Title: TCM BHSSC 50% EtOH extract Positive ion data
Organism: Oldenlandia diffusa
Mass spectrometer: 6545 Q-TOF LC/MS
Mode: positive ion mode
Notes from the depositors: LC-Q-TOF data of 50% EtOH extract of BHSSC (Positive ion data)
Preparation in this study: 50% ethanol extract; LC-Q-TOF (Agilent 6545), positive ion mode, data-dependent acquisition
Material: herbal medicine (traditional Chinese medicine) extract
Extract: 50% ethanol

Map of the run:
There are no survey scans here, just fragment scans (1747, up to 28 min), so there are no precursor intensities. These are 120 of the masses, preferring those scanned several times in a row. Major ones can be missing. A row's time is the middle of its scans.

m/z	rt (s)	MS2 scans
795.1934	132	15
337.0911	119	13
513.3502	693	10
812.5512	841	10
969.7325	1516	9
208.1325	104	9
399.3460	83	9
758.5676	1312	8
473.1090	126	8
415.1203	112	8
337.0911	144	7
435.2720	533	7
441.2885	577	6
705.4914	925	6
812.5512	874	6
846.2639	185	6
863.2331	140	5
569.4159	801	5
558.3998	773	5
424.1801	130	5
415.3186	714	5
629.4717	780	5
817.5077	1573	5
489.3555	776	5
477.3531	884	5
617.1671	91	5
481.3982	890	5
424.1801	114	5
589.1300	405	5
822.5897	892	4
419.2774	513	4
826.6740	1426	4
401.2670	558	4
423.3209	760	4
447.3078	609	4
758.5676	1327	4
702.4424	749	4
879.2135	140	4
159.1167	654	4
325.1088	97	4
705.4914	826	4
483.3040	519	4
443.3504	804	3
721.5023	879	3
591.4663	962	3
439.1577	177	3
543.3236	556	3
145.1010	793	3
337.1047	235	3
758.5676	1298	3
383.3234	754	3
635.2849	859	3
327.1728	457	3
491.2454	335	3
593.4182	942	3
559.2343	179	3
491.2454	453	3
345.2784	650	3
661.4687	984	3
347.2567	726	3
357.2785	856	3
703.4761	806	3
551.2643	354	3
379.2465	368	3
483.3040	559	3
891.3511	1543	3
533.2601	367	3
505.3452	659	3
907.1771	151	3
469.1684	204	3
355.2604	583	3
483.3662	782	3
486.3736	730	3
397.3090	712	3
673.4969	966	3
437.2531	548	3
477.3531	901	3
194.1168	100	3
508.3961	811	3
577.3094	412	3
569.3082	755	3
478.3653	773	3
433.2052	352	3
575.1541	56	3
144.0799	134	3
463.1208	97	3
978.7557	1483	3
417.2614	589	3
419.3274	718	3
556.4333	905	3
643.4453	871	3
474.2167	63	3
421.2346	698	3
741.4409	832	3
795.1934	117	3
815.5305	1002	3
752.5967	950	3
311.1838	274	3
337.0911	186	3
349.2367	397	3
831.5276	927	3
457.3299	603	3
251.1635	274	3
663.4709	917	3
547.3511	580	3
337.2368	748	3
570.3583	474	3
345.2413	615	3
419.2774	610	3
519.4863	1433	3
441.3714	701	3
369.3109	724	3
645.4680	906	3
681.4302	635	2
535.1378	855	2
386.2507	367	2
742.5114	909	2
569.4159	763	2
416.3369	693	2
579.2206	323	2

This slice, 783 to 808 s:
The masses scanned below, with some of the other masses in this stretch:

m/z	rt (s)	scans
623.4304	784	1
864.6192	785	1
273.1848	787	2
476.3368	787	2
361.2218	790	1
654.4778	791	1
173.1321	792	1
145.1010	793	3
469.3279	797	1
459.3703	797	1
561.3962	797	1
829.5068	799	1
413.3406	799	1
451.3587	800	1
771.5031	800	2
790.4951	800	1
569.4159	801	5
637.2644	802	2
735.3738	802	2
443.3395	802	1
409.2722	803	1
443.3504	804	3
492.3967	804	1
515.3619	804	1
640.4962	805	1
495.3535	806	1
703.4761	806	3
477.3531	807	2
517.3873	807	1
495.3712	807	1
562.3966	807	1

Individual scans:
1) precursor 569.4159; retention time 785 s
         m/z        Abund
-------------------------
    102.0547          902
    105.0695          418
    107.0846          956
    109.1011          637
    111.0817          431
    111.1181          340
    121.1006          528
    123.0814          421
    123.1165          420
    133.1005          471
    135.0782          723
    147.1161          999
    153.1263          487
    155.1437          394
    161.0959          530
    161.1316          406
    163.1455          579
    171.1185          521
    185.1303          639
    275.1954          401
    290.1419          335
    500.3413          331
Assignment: Low-mass fragments fit 123.1165 C9H15+, 123.0814 C8H11O+, 109.1011 C8H13+, 105.0695 C8H9+, 102.0547 C4H8NO2+.

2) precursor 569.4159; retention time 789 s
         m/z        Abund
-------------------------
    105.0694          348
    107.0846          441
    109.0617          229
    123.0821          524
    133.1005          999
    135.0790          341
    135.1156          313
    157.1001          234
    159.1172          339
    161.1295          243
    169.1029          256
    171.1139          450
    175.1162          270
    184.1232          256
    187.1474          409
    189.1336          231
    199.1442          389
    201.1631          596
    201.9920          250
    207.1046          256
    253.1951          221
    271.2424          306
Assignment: Low-mass fragments fit 159.1172 C12H15+, 105.0694 C8H9+.

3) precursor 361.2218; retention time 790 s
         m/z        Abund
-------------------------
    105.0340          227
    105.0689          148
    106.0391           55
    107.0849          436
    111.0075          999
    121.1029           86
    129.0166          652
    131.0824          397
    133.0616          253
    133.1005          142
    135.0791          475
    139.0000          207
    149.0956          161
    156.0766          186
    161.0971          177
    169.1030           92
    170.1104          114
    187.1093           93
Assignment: Fragments: 135.0791 C9H11O+, 129.0166 C5H5O4+, 111.0075 C5H3O3+. [M+H]+ of C18H32O7; a weak lead is Tributyl citrate, CCCCOC(=O)CC(O)(CC(=O)OCCCC)C(=O)OCCCC or something close to it.
Chance of each structure for C18H32O7 [M+H]+: Tributyl citrate, CCCCOC(=O)CC(O)(CC(=O)OCCCC)C(=O)OCCCC, p=0.44; tris(2-methylpropyl) 2-hydroxypropane-1,2,3-tricarboxylate, CC(C)COC(=O)CC(O)(CC(=O)OCC(C)C)C(=O)OCC(C)C, p=0.06; other, p=0.50

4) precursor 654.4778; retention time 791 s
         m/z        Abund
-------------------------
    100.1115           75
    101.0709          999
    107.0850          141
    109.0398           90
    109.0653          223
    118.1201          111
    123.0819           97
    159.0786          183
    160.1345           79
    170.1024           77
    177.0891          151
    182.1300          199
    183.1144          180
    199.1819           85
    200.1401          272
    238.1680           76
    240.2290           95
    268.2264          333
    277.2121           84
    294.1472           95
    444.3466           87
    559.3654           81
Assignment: Low-mass fragments fit 109.0653 C7H9O+, 107.0850 C8H11+, 101.0709 C4H9N2O+, 100.1115 C6H14N+.

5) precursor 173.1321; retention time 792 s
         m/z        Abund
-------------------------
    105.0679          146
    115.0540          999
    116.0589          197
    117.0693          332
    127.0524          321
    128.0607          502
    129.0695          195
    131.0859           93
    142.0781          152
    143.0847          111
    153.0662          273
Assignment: Fragments: 129.0695 C10H9+, 117.0693 C9H9+, 115.0540 C9H7+. Ion formula probably C13H17+.

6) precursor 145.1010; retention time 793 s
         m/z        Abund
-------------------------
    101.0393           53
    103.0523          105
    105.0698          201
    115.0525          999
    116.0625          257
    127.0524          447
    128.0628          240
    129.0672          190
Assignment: Fragment formulas: 115.0525 C9H7+, 105.0698 C8H9+. Composition C11H13+; not identified further.

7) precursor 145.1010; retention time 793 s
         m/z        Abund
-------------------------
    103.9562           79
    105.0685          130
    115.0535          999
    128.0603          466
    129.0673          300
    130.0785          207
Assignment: Fragment formulas: 115.0535 C9H7+, 105.0685 C8H9+. Composition C11H13+; not identified further.

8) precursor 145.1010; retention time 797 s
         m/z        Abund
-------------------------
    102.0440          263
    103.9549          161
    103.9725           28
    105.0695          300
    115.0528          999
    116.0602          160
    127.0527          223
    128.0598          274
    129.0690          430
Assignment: Composition C11H13+; not identified further. This scan alone may not settle the call.

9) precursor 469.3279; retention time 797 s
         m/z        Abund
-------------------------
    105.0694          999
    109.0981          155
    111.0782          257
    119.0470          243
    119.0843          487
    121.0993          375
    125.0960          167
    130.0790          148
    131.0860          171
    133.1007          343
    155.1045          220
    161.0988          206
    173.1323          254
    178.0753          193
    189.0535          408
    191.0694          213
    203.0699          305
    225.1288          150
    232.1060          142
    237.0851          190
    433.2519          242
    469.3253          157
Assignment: Low-mass fragments fit 173.1323 C13H17+, 131.0860 C10H11+, 105.0694 C8H9+.

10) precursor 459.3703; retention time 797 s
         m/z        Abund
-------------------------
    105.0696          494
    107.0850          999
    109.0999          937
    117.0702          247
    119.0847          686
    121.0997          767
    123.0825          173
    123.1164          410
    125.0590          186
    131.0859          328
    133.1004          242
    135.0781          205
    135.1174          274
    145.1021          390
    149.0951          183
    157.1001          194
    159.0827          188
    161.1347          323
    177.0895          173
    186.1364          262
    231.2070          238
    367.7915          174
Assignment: Low-mass fragments fit 135.1174 C10H15+, 131.0859 C10H11+, 123.1164 C9H15+, 107.0850 C8H11+, 105.0696 C8H9+.

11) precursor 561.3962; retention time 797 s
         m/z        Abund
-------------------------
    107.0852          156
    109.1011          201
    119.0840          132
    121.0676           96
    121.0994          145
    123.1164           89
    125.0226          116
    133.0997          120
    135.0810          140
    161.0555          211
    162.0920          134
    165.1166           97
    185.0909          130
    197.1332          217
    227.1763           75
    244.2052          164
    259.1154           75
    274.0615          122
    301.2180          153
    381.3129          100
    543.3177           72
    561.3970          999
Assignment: Likely formula C28H58O9 ([M+Na]+, ion C28H58NaO9+). This ion alone may not settle the call.

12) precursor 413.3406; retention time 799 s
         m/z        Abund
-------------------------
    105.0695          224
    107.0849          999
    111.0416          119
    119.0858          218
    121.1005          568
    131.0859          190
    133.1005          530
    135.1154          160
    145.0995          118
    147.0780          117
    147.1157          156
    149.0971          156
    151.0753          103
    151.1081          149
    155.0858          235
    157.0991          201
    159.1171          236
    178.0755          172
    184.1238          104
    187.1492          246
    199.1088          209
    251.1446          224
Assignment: Assigned ions: 159.1171 C12H15+, 107.0849 C8H11+. Ion formula probably C28H45O2+. Class: Steroids and steroid derivatives.
Chance of each structure for C28H44O2 [M+H]+: 1alpha-hydroxyvitamin D2, C=C1C(=CC=C2CCCC3(C)C2CCC3C(C)C=CC(C)C(C)C)CC(O)CC1O, p=0.50; other, p=0.50

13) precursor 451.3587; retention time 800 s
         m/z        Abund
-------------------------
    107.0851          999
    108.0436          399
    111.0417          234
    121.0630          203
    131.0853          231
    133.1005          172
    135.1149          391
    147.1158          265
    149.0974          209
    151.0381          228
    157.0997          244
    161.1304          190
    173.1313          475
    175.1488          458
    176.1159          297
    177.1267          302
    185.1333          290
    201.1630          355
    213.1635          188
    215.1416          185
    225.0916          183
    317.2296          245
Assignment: Low-mass fragments fit 131.0853 C10H11+, 107.0851 C8H11+.

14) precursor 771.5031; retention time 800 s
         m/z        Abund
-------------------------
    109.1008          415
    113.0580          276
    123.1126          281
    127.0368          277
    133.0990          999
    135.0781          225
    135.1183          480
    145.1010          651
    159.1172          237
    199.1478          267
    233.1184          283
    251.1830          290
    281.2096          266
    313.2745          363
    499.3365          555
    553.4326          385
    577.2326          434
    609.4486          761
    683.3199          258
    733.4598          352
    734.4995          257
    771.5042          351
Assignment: Mass differences fit C6H10O5 to 609.4486. Low-mass fragments fit 159.1172 C12H15+, 145.1010 C11H13+, 109.1008 C8H13+.

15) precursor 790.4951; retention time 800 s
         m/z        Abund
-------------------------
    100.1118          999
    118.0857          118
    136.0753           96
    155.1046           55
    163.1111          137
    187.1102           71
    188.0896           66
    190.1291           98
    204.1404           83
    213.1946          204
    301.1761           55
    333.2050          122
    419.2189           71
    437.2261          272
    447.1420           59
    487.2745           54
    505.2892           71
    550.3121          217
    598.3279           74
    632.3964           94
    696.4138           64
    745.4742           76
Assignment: Low-mass fragments fit 118.0857 C5H12NO2+, 100.1118 C6H14N+.

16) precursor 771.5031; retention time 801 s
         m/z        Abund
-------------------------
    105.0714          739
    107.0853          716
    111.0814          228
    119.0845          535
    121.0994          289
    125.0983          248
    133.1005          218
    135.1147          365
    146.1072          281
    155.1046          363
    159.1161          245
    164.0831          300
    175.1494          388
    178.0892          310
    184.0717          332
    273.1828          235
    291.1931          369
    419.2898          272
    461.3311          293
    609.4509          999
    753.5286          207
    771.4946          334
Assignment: Mass differences fit C6H10O5 to 609.4509. Low-mass fragments fit 159.1161 C12H15+, 111.0814 C7H11O+, 107.0853 C8H11+.

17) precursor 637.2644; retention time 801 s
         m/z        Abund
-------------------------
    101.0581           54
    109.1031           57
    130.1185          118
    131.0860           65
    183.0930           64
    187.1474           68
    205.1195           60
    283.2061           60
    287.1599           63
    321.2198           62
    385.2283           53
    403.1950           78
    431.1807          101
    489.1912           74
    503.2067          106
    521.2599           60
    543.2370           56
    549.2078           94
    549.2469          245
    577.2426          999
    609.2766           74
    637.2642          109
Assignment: Mass differences fit C2H4O2 to 577.2426. Low-mass fragments fit 131.0860 C10H11+.

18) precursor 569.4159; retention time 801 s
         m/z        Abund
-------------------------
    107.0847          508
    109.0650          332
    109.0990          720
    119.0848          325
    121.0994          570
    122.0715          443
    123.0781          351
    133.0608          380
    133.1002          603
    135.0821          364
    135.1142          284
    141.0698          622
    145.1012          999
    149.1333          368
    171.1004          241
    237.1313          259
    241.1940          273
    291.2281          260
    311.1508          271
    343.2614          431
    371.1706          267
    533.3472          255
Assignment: Low-mass fragments fit 149.1333 C11H17+, 145.1012 C11H13+, 141.0698 C11H9+.

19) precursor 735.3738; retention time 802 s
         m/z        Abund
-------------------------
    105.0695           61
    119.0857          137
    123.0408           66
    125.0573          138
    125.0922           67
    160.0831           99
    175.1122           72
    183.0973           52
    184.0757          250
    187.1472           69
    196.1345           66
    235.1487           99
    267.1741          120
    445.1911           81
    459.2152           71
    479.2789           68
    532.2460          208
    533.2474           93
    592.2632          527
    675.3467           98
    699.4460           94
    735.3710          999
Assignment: Mass differences fit C2H4O2 to 675.3467. Low-mass fragments fit 119.0857 C9H11+, 105.0695 C8H9+.

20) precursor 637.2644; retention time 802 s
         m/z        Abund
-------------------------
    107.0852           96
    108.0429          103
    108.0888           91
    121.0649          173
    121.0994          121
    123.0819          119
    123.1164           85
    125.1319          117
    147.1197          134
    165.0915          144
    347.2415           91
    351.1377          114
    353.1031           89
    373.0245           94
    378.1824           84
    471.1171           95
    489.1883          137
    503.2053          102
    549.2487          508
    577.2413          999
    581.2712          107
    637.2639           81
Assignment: Mass differences fit C2H4O2 to 577.2413. Low-mass fragments fit 125.1319 C9H17+, 123.1164 C9H15+, 107.0852 C8H11+.

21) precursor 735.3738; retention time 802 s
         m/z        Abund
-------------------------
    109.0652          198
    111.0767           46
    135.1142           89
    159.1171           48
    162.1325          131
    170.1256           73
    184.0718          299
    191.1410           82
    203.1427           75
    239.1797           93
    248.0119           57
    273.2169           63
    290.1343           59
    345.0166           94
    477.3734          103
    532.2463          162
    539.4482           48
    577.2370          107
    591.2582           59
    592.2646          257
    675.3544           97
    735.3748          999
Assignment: Mass differences fit C2H4O2 to 675.3544. Low-mass fragments fit 159.1171 C12H15+.

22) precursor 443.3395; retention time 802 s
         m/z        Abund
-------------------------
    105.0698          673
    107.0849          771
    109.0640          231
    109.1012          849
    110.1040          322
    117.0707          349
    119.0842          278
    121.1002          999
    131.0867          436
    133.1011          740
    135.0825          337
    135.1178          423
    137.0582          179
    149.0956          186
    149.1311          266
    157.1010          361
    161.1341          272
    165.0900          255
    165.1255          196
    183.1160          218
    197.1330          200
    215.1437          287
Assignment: Low-mass fragments fit 157.1010 C12H13+, 109.1012 C8H13+, 105.0698 C8H9+.

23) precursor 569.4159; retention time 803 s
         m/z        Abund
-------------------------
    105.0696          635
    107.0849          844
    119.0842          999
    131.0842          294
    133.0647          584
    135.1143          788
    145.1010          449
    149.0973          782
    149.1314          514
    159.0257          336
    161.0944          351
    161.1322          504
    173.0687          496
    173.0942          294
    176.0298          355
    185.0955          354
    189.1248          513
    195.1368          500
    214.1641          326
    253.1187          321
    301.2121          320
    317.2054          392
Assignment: Low-mass fragments fit 161.1322 C12H17+, 145.1010 C11H13+, 105.0696 C8H9+.

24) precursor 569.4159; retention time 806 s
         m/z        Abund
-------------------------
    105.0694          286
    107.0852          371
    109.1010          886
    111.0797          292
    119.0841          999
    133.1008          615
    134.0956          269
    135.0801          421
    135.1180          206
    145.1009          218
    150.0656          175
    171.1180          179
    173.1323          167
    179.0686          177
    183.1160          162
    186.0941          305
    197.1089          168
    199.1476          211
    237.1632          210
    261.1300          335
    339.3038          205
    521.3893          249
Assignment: Low-mass fragments fit 173.1323 C13H17+, 145.1009 C11H13+, 109.1010 C8H13+, 107.0852 C8H11+, 105.0694 C8H9+.

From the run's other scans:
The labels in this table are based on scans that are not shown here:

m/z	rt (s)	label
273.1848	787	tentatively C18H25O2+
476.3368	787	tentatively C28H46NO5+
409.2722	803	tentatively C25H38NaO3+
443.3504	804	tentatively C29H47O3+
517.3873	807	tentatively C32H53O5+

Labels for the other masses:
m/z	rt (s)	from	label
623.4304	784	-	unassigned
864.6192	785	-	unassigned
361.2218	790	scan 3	tentatively Tributyl citrate or an isomer, C18H32O7 [M+H]+, usually a lab contaminant
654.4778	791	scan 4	unassigned
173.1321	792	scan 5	tentatively C13H17+
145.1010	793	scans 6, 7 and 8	C11H13+
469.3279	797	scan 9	unassigned
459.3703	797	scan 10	unassigned
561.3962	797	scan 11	probably C28H58O9 [M+Na]+
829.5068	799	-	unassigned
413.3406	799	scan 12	tentatively C28H45O2+
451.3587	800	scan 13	unassigned
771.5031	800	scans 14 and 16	unassigned
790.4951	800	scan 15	unassigned
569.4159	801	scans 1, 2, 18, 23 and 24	unassigned
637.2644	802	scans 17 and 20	unassigned
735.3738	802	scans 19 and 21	unassigned
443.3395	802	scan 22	unassigned
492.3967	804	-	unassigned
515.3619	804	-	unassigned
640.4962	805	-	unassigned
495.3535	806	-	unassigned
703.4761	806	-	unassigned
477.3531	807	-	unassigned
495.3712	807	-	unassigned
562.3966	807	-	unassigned